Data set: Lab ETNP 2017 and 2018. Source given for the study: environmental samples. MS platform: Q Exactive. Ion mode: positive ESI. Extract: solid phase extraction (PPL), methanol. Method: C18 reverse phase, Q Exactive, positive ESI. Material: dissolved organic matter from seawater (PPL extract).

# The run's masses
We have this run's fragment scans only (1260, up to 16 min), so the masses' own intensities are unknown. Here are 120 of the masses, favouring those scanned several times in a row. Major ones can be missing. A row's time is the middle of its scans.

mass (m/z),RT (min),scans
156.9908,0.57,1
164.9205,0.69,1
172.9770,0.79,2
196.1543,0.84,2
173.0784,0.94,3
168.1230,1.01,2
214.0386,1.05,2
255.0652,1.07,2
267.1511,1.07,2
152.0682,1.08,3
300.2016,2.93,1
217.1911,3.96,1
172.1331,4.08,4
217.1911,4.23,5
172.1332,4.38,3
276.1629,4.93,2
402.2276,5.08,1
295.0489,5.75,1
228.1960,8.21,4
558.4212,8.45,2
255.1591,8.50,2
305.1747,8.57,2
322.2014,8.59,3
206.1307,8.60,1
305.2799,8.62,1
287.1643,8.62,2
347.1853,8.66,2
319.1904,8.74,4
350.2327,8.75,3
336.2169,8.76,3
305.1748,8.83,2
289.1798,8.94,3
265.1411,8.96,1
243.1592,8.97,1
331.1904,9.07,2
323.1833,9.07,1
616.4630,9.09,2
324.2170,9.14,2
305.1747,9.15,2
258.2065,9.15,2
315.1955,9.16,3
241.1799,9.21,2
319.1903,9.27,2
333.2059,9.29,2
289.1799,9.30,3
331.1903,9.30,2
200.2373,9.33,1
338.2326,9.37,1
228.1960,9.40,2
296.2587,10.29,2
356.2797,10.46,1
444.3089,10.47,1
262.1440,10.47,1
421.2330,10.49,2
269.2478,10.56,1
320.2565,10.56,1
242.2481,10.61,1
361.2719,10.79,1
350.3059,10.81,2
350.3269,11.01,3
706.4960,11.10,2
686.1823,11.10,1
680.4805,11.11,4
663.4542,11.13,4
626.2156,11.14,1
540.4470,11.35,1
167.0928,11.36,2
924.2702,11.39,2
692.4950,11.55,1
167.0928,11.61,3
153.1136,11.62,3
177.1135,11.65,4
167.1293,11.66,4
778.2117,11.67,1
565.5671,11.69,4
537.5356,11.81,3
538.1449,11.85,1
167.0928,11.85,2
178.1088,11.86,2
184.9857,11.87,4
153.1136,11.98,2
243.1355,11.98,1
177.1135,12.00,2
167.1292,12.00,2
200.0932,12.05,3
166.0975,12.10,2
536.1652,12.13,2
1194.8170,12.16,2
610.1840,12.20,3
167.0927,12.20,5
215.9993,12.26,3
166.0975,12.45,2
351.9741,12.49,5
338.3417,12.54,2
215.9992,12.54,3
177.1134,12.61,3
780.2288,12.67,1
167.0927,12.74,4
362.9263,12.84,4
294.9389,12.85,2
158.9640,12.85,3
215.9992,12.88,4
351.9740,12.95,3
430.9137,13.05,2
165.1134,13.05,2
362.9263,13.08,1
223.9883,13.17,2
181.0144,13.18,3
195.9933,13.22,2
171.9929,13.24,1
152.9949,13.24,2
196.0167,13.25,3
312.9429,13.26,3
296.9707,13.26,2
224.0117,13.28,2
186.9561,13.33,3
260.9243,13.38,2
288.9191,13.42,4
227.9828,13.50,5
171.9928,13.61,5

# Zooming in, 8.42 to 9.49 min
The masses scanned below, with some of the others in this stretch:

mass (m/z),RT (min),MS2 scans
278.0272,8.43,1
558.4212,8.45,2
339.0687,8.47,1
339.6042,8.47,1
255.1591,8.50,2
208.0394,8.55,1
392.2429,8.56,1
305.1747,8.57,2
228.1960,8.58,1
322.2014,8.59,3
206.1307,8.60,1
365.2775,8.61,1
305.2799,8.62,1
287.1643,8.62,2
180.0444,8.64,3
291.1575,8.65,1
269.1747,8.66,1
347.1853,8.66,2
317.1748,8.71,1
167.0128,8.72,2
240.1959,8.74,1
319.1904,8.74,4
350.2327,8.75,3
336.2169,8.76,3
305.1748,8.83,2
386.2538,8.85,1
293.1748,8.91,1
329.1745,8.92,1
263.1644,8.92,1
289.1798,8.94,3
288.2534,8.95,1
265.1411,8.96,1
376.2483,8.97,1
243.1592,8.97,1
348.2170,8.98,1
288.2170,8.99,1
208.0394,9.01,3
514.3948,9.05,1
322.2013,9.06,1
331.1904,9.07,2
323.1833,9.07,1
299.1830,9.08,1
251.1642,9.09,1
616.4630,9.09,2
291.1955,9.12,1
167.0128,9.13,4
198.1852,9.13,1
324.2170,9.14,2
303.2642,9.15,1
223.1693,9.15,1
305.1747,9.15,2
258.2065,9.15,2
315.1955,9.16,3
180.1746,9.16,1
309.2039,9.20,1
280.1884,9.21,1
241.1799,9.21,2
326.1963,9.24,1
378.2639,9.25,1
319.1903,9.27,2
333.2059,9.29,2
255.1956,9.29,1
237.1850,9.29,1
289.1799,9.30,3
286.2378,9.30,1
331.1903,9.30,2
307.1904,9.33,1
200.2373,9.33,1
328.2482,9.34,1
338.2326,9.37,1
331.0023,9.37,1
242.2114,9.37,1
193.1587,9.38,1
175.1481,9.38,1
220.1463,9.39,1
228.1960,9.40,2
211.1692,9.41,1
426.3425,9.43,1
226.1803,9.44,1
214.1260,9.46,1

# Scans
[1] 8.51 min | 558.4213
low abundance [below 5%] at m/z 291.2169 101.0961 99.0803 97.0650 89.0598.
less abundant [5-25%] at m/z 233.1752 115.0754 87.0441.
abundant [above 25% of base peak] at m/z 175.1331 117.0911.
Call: Tentatively PPG (9), CC(O)COC(C)COC(C)COC(C)COC(C)COC(C)COC(C)COC(C)COC(C)CO (C27H56O10, [M+NH4]+). Confidence 0.67. Class: Organooxygen compounds.
Peak assignments: 87.0441 C4H7O2+ | 89.0598 C4H9O2+ | 99.0803 C6H11O+ | 101.0961 C6H13O+ | 115.0754 C6H11O2+ | 117.0911 C6H13O2+ | 175.1331 C9H19O3+ | 233.1752 C12H25O4+ | 291.2169 C15H31O5+
Possible structures for C27H56O10 [M+NH4]+ (probability): PPG (9), CC(O)COC(C)COC(C)COC(C)COC(C)COC(C)COC(C)COC(C)COC(C)CO: 67% | none of these: 33%

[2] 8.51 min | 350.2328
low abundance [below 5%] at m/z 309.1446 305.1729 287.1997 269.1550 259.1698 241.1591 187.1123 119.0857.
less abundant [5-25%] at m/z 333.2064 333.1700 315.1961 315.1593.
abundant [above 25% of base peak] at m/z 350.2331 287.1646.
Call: Ion C20H32NO4+, likely [M+NH4]+ of C20H28O4; structure open. Confidence 0.80.
Peak assignments: 119.0857 C9H11+ | 187.1123 C13H15O+ | 241.1591 C17H21O+ | 259.1698 C17H23O2+ | 287.1646 C18H23O3+ | 315.1961 C20H27O3+ | 333.2064 C20H29O4+ | 350.2331 C20H32NO4+ (precursor)

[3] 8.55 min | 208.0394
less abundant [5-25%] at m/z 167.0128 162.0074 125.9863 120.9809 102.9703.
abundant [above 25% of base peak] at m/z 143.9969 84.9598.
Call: Reads as calcium adduct ion (CaC7H10N3O2+). Confidence 0.80.

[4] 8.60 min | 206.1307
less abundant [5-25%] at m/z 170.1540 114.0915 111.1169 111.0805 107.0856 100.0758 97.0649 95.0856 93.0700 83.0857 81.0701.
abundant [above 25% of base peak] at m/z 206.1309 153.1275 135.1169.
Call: Ion formula probably C10H21ClNO+. Confidence 0.80.
Peak assignments: 81.0701 C6H9+ | 83.0857 C6H11+ | 93.0700 C7H9+ | 95.0856 C7H11+ | 97.0649 C6H9O+ | 100.0758 C5H10NO+ | 107.0856 C8H11+ | 111.0805 C7H11O+ | 111.1169 C8H15+ | 114.0915 C6H12NO+ | 170.1540 C10H20NO+ | 206.1309 C10H21ClNO+ (precursor)

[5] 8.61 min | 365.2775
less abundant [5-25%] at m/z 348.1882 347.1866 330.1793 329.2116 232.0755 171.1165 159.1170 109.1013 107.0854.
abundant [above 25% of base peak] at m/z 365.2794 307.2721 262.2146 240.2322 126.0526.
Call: Tentatively Lauramidopropyl betaine, CCCCCCCCCCCC(=O)NCCC[N+](C)(C)CC(=O)[O-] or a related isomer (C19H38N2O3, [M+Na]+). Confidence 0.58.
Peak assignments: 107.0854 C8H11+ | 109.1013 C8H13+ | 126.0526 C4H9NNaO2+ | 159.1170 C12H15+ | 171.1165 C13H15+ | 240.2322 C15H30NO+ | 262.2146 C15H29NNaO+ | 307.2721 C17H36N2NaO+ | 365.2794 C19H38N2NaO3+ (precursor)

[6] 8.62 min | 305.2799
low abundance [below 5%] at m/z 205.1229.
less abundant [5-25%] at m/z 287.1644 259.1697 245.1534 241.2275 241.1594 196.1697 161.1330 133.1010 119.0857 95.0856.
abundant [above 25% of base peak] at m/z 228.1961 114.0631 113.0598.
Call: Ion formula probably C16H37N2O3+. This ion alone may not settle the call. Confidence 0.86.
Peak assignments: 95.0856 C7H11+ | 113.0598 C6H9O2+ | 119.0857 C9H11+ | 133.1010 C10H13+ | 161.1330 C12H17+ | 228.1961 C13H26NO2+ | 241.2275 C14H29N2O+

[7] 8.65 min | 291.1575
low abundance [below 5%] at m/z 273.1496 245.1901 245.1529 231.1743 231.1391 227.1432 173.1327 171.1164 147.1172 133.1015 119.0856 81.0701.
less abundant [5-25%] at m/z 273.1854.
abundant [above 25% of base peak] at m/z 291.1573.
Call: Ion formula probably C15H24NaO4+. This ion alone may not settle the call. Confidence 0.79.
Peak assignments: 81.0701 C6H9+ | 119.0856 C9H11+ | 133.1015 C10H13+ | 147.1172 C11H15+ | 171.1164 C13H15+ | 173.1327 C13H17+ | 231.1391 C15H19O2+ | 291.1573 C15H24NaO4+ (precursor)

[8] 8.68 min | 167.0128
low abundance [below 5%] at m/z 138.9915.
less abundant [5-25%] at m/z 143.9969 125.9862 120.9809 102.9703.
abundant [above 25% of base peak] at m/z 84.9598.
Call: Reads as inorganic or metal-containing ion. Confidence 0.80.

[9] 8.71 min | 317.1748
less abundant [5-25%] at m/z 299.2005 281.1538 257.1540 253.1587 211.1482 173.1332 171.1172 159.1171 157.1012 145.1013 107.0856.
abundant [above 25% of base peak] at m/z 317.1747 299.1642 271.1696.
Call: Ion C19H25O4+, likely [M+H]+ of C19H24O4; structure open. Confidence 0.73.
Peak assignments: 107.0856 C8H11+ | 145.1013 C11H13+ | 157.1012 C12H13+ | 159.1171 C12H15+ | 171.1172 C13H15+ | 173.1332 C13H17+ | 211.1482 C16H19+ | 253.1587 C18H21O+ | 257.1540 C17H21O2+ | 271.1696 C18H23O2+ | 281.1538 C19H21O2+ | 299.1642 C19H23O3+ | 317.1747 C19H25O4+ (precursor)

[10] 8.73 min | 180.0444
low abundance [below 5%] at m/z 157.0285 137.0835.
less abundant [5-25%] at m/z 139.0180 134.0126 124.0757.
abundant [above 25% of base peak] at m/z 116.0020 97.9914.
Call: Reads as calcium adduct ion (CaC6H10N3O+). Confidence 0.90.

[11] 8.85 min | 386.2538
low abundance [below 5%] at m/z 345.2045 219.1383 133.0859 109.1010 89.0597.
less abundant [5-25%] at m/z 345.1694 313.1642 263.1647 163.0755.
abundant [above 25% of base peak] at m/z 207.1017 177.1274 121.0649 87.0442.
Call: [M+NH4]+ of C20H32O6, probably Cc1cc(CCC(=O)OCCOCCOCCO)cc(C(C)(C)C)c1O. Confidence 0.80.
Peak assignments: 87.0442 C4H7O2+ | 121.0649 C8H9O+ | 163.0755 C10H11O2+ | 177.1274 C12H17O+ (piece *Cc1cc(C)c(O)c(C(C)(C)C)c1) | 207.1017 C12H15O3+ | 313.1642 C16H25O6+ (piece *c1cc(CCC(=O)OCCOCCOCCO)cc(C)c1O)
Possible structures for C20H32O6 [M+NH4]+ (probability): Cc1cc(CCC(=O)OCCOCCOCCO)cc(C(C)(C)C)c1O: 80% | none of these: 20%

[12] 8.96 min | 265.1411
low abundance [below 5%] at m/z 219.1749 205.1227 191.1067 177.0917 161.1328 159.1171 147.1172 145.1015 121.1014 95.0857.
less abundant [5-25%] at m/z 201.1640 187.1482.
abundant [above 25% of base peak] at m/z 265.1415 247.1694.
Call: Ion formula probably C13H22NaO4+.

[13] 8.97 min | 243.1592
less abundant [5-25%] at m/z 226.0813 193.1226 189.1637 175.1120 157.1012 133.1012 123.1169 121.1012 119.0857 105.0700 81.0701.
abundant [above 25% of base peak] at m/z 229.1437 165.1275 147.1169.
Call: A weak lead: FA 12:2;O2 methyl ester, C13H22O4, [M+H]+. Confidence 0.54.
Peak assignments: 81.0701 C6H9+ | 105.0700 C8H9+ | 119.0857 C9H11+ | 121.1012 C9H13+ | 123.1169 C9H15+ | 133.1012 C10H13+ | 147.1169 C11H15+ | 157.1012 C12H13+ | 165.1275 C11H17O+ | 175.1120 C12H15O+ | 193.1226 C12H17O2+ | 229.1437 C12H21O4+

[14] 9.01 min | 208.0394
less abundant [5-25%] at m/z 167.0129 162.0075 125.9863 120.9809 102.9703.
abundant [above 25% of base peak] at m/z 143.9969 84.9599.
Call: Reads as calcium adduct ion (CaC7H10N3O2+). Confidence 0.80.

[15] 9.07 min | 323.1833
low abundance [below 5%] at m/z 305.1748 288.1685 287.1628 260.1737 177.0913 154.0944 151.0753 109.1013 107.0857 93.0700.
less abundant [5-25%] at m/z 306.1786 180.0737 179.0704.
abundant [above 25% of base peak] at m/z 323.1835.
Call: Ion formula probably C16H28NaO5+. This ion alone may not settle the call.

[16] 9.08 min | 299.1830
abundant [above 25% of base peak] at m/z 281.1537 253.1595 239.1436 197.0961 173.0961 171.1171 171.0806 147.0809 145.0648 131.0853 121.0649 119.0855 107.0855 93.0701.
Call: Small ions: 171.1171 C13H15+, 131.0853 C10H11+, 119.0855 C9H11+, 107.0855 C8H11+, 93.0701 C7H9+.

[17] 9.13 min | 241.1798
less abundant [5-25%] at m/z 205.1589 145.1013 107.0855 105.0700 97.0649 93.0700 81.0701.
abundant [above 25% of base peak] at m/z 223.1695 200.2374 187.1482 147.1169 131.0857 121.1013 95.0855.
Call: A weak lead: FA 14:2;O, C14H24O3, [M+H]+. Confidence 0.51.
Peak assignments: 81.0701 C6H9+ | 93.0700 C7H9+ | 95.0855 C7H11+ | 97.0649 C6H9O+ | 105.0700 C8H9+ | 107.0855 C8H11+ | 121.1013 C9H13+ | 131.0857 C10H11+ | 145.1013 C11H13+ | 147.1169 C11H15+ | 187.1482 C14H19+ | 205.1589 C14H21O+ | 223.1695 C14H23O2+

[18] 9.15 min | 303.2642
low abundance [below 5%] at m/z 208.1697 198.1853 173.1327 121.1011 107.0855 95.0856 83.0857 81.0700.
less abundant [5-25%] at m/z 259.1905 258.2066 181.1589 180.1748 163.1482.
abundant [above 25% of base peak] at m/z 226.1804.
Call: Ion formula probably C16H35N2O3+. Confidence 0.60.
Peak assignments: 163.1482 C12H19+ | 226.1804 C13H24NO2+ | 258.2066 C14H28NO3+

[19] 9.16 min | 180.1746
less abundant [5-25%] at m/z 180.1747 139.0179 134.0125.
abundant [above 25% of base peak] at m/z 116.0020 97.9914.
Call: Ion formula C12H22N+; adduct and structure open. This scan alone may not settle the call. Some main peaks are unassigned, so the spectrum may be mixed.

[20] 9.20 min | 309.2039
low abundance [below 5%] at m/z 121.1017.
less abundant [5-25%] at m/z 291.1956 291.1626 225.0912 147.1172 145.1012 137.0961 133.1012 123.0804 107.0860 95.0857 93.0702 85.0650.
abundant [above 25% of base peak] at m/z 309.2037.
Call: Small ions: 107.0860 C8H11+, 95.0857 C7H11+, 93.0702 C7H9+, 85.0650 C5H9O+.

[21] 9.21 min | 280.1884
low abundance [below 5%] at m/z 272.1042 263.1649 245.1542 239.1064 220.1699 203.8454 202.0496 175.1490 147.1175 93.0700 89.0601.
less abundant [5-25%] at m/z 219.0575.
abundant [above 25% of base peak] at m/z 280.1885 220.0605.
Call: Ion formula C14H27NNaO3+; adduct and structure open. This ion alone may not settle the call.

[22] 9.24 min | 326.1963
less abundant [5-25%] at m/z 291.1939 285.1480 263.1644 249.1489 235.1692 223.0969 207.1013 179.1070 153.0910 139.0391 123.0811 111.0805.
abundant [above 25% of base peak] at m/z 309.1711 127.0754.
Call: Ion C17H28NO5+, likely [M+NH4]+ of C17H24O5; structure open. Confidence 0.90.
Peak assignments: 111.0805 C7H11O+ | 123.0811 C8H11O+ | 127.0754 C7H11O2+ | 139.0391 C7H7O3+ | 153.0910 C9H13O2+ | 179.1070 C11H15O2+ | 207.1013 C12H15O3+ | 223.0969 C12H15O4+ | 235.1692 C15H23O2+ | 249.1489 C15H21O3+ | 263.1644 C16H23O3+

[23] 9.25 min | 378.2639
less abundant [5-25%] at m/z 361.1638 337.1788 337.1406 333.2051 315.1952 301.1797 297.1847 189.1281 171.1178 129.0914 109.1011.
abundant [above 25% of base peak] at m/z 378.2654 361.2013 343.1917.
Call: Ion formula probably C22H36NO4+.

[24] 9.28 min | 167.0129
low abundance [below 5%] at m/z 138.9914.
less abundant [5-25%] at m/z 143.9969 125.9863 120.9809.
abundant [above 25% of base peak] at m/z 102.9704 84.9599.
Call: Reads as inorganic or metal-containing ion. Confidence 0.80.

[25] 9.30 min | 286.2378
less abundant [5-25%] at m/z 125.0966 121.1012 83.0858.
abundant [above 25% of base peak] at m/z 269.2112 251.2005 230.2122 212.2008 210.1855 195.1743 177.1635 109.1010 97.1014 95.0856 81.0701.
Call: Ion formula C16H32NO3+; adduct and structure open. Confidence 0.97.
Peak assignments: 81.0701 C6H9+ | 83.0858 C6H11+ | 95.0856 C7H11+ | 97.1014 C7H13+ | 109.1010 C8H13+ | 121.1012 C9H13+ | 125.0966 C8H13O+ | 177.1635 C13H21+ | 195.1743 C13H23O+ | 210.1855 C13H24NO+ | 212.2008 C13H26NO+ | 230.2122 C13H28NO2+ | 251.2005 C16H27O2+ | 269.2112 C16H29O3+

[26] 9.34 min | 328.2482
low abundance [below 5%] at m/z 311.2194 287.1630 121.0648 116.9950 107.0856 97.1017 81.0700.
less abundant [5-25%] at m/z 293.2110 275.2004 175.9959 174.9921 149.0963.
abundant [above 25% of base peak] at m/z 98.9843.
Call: Ion formula probably C18H34NO4+. This ion alone may not settle the call. Some main peaks are unassigned, so the spectrum may be mixed.

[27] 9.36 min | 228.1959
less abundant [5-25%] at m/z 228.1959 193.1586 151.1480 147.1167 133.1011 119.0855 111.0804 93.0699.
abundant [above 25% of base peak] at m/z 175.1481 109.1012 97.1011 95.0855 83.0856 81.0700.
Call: Ion formula C13H26NO2+; adduct and structure open. Confidence 1.00. Class: Fatty Acyls.
Peak assignments: 81.0700 C6H9+ | 83.0856 C6H11+ | 93.0699 C7H9+ | 95.0855 C7H11+ | 97.1011 C7H13+ | 109.1012 C8H13+ | 111.0804 C7H11O+ | 119.0855 C9H11+ | 133.1011 C10H13+ | 147.1167 C11H15+ | 151.1480 C11H19+ | 175.1481 C13H19+ | 193.1586 C13H21O+ | 228.1959 C13H26NO2+ (precursor)

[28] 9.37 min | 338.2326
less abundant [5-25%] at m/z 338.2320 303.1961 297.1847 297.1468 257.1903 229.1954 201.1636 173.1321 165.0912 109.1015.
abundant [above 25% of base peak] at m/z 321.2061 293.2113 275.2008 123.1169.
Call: Ion C19H32NO4+, likely [M+NH4]+ of C19H28O4; structure open. Confidence 0.97.
Peak assignments: 109.1015 C8H13+ | 123.1169 C9H15+ | 165.0912 C10H13O2+ | 173.1321 C13H17+ | 201.1636 C15H21+ | 229.1954 C17H25+ | 257.1903 C18H25O+ | 275.2008 C18H27O2+ | 293.2113 C18H29O3+ | 303.1961 C19H27O3+ | 321.2061 C19H29O4+ | 338.2320 C19H32NO4+ (precursor)

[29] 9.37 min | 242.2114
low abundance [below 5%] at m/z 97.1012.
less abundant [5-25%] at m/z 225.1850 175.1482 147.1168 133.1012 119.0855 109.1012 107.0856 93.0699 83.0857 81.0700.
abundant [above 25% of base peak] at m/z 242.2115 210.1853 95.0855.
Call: Ion formula C14H28NO2+; adduct and structure open. Confidence 1.00.
Peak assignments: 81.0700 C6H9+ | 83.0857 C6H11+ | 93.0699 C7H9+ | 95.0855 C7H11+ | 97.1012 C7H13+ | 107.0856 C8H11+ | 109.1012 C8H13+ | 119.0855 C9H11+ | 133.1012 C10H13+ | 147.1168 C11H15+ | 175.1482 C13H19+ | 210.1853 C13H24NO+ | 225.1850 C14H25O2+ | 242.2115 C14H28NO2+ (precursor)

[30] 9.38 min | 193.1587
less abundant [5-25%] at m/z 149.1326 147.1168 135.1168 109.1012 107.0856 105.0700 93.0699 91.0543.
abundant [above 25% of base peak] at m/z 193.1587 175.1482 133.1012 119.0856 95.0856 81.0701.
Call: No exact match. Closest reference: 12-Hydroxy lauric acid, O=C(O)CCCCCCCCCCCO ([M+H-2H2O]+ 181.1587), shifted by +12.0000 (+C). That gives C13H21O+. Treat the relationship as a lead only.
Peak assignments: 81.0701 C6H9+ | 91.0543 C7H7+ | 93.0699 C7H9+ | 95.0856 C7H11+ | 105.0700 C8H9+ | 107.0856 C8H11+ | 109.1012 C8H13+ | 119.0856 C9H11+ | 133.1012 C10H13+ | 135.1168 C10H15+ | 147.1168 C11H15+ | 149.1326 C11H17+ | 175.1482 C13H19+ | 193.1587 C13H21O+ (precursor)

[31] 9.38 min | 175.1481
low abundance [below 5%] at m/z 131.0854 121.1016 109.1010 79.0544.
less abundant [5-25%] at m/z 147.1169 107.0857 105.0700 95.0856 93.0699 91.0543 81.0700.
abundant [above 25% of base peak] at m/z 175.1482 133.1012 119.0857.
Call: Ion formula C13H19+; adduct and structure open. Confidence 1.00.
Peak assignments: 79.0544 C6H7+ | 81.0700 C6H9+ | 91.0543 C7H7+ | 93.0699 C7H9+ | 95.0856 C7H11+ | 105.0700 C8H9+ | 107.0857 C8H11+ | 109.1010 C8H13+ | 119.0857 C9H11+ | 121.1016 C9H13+ | 131.0854 C10H11+ | 133.1012 C10H13+ | 147.1169 C11H15+ | 175.1482 C13H19+ (precursor)

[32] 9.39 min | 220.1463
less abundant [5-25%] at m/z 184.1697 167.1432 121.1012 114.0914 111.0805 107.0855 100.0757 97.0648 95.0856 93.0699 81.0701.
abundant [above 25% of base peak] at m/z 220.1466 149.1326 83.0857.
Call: Ion formula probably C11H23ClNO+. Confidence 0.78.
Peak assignments: 81.0701 C6H9+ | 83.0857 C6H11+ | 93.0699 C7H9+ | 95.0856 C7H11+ | 97.0648 C6H9O+ | 100.0757 C5H10NO+ | 107.0855 C8H11+ | 111.0805 C7H11O+ | 114.0914 C6H12NO+ | 184.1697 C11H22NO+ | 220.1466 C11H23ClNO+ (precursor)

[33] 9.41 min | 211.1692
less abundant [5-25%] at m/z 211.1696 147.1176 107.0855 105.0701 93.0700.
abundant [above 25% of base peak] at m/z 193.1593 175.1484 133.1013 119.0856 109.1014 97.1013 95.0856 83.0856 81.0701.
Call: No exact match. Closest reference: 3-hydroxylauric acid, CCCCCCCCCC(O)CC(=O)O ([M+H-H2O]+ 199.1693), shifted by +12.0000 (+C). That gives C13H23O2+. The scaffold is a hypothesis.
Peak assignments: 81.0701 C6H9+ | 83.0856 C6H11+ | 93.0700 C7H9+ | 95.0856 C7H11+ | 97.1013 C7H13+ | 105.0701 C8H9+ | 107.0855 C8H11+ | 109.1014 C8H13+ | 133.1013 C10H13+ | 147.1176 C11H15+ | 175.1484 C13H19+ | 193.1593 C13H21O+ | 211.1696 C13H23O2+ (precursor)

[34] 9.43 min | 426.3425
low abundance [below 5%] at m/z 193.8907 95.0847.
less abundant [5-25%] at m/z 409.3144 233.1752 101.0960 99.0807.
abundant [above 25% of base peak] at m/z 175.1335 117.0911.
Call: Ion C21H48NO7+, likely [M+NH4]+ of C21H44O7; structure open. Confidence 0.98.
Peak assignments: 95.0847 C7H11+ | 99.0807 C6H11O+ | 101.0960 C6H13O+ | 117.0911 C6H13O2+ | 175.1335 C9H19O3+ | 233.1752 C12H25O4+
Possible structures for C21H44O7 [M+NH4]+ (probability): CC(O)COC(C)COC(C)COC(C)COC(C)COC(C)COC(C)C (in silico): 14% | CC(C)OC(C)COC(C)COC(C)COC(C)COC(C)COC(C)CO: 6% | CCCOCC(C)OCC(C)OCC(C)OCC(C)OCC(C)OCC(C)O (in silico): 5% | CCCOC(C)COC(C)COC(C)COC(C)COC(C)COC(C)CO (in silico): 3% | none of these: 72%

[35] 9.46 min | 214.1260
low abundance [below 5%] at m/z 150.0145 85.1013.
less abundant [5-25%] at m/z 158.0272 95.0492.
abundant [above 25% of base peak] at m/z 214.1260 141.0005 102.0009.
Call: [M+H]+ of C11H19NOS, probably Octhilinone, CCCCCCCCn1sccc1=O. Confidence 0.89.
Peak assignments: 95.0492 C6H7O+ | 102.0009 C3H4NOS+ | 214.1260 C11H20NOS+ (precursor)
Possible structures for C11H19NOS [M+H]+ (probability): Octhilinone, CCCCCCCCn1sccc1=O: 89% | none of these: 11%

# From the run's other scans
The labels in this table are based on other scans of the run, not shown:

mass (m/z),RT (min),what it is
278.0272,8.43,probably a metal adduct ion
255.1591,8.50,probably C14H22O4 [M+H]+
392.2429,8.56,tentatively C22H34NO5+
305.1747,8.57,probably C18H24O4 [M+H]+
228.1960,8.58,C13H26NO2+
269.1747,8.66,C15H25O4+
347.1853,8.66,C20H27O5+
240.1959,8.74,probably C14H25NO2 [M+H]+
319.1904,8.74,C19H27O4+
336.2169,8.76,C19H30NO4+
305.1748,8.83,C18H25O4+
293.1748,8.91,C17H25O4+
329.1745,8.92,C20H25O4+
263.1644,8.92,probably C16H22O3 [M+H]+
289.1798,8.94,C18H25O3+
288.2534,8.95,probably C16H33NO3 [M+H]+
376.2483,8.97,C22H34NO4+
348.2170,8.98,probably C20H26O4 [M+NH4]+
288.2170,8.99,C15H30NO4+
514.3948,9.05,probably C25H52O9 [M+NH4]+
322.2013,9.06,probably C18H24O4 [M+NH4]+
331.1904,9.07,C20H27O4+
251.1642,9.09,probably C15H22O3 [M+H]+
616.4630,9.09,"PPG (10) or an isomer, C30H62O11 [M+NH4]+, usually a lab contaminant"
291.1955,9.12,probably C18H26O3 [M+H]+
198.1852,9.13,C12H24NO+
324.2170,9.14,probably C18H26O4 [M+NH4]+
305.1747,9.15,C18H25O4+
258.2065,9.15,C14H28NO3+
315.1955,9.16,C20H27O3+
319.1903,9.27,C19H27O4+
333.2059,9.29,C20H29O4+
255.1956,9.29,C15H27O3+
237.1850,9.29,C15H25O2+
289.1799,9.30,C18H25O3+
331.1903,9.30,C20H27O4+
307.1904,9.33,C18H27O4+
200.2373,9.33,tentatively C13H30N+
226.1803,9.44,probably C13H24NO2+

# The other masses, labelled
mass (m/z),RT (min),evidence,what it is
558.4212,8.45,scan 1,"tentatively PPG (9), C27H56O10 [M+NH4]+, usually a lab contaminant"
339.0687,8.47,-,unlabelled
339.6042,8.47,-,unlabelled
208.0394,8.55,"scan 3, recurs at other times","probably a calcium adduct ion (perhaps background, or a peak's tail)"
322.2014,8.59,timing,probably [M+NH4]+ of the molecule that gives 305.1747 (C18H24O4)
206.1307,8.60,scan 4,tentatively C10H21ClNO+
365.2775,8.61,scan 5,"tentatively Lauramidopropyl betaine or an isomer, C19H38N2O3 [M+Na]+, usually a lab contaminant"
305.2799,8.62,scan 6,tentatively C16H37N2O3+
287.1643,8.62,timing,probably [M+H-H2O]+ of the molecule that gives 305.1747 (C18H24O4)
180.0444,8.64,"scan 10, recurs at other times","probably a calcium adduct ion (perhaps background, or a peak's tail)"
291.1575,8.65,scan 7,tentatively C15H24NaO4+
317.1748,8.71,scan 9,probably C19H24O4 [M+H]+
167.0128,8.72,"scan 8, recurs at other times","probably an inorganic or metal-containing ion (perhaps background, or a peak's tail)"
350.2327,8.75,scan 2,probably C20H28O4 [M+NH4]+
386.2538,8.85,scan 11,"likely Cc1cc(CCC(=O)OCCOCCOCCO)cc(C(C)(C)C)c1O, C20H32O6 [M+NH4]+, usually a lab contaminant"
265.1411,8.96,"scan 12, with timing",probably [M+Na]+ of the molecule that gives 243.1592 (tentatively FA 12:2;O2 methyl ester)
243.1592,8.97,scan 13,"tentatively FA 12:2;O2 methyl ester, C13H22O4 [M+H]+"
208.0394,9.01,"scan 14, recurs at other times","probably a calcium adduct ion (perhaps background, or a peak's tail)"
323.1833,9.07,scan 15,tentatively C16H28NaO5+
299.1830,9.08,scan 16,unlabelled
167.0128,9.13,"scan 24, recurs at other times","probably an inorganic or metal-containing ion (perhaps background, or a peak's tail)"
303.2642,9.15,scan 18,tentatively C16H35N2O3+
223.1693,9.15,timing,probably [M+H-H2O]+ of the molecule that gives 241.1799 (tentatively FA 14:2;O)
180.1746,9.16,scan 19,probably C12H22N+ (the spectrum may be mixed)
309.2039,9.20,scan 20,unlabelled
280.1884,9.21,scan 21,probably C14H27NNaO3+
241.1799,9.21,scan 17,"tentatively FA 14:2;O, C14H24O3 [M+H]+"
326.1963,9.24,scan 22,probably C17H24O5 [M+NH4]+
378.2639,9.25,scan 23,tentatively C22H36NO4+
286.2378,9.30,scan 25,C16H32NO3+
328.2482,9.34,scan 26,tentatively C18H34NO4+ (the spectrum may be mixed)
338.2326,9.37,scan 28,probably C19H28O4 [M+NH4]+
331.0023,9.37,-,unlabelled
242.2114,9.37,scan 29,C14H28NO2+
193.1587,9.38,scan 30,C13H21O+
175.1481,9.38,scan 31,C13H19+
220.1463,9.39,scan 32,tentatively C11H23ClNO+
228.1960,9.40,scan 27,C13H26NO2+
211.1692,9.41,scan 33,C13H23O2+
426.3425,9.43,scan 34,probably C21H44O7 [M+NH4]+
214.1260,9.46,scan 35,"likely Octhilinone, C11H19NOS [M+H]+, usually a lab contaminant"

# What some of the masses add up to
- At 8.57 min, 3 masses probably come from one molecule, C18H24O4: 305.1747 [M+H]+, 322.2014 [M+NH4]+ and 287.1643 [M+H-H2O]+.
- At 8.97 min, 2 masses probably come from one molecule, tentatively FA 12:2;O2 methyl ester (C13H22O4): 243.1592 [M+H]+ and 265.1411 [M+Na]+.
- At 9.21 min, 2 masses probably come from one molecule, tentatively FA 14:2;O (C14H24O3): 241.1799 [M+H]+ and 223.1693 [M+H-H2O]+.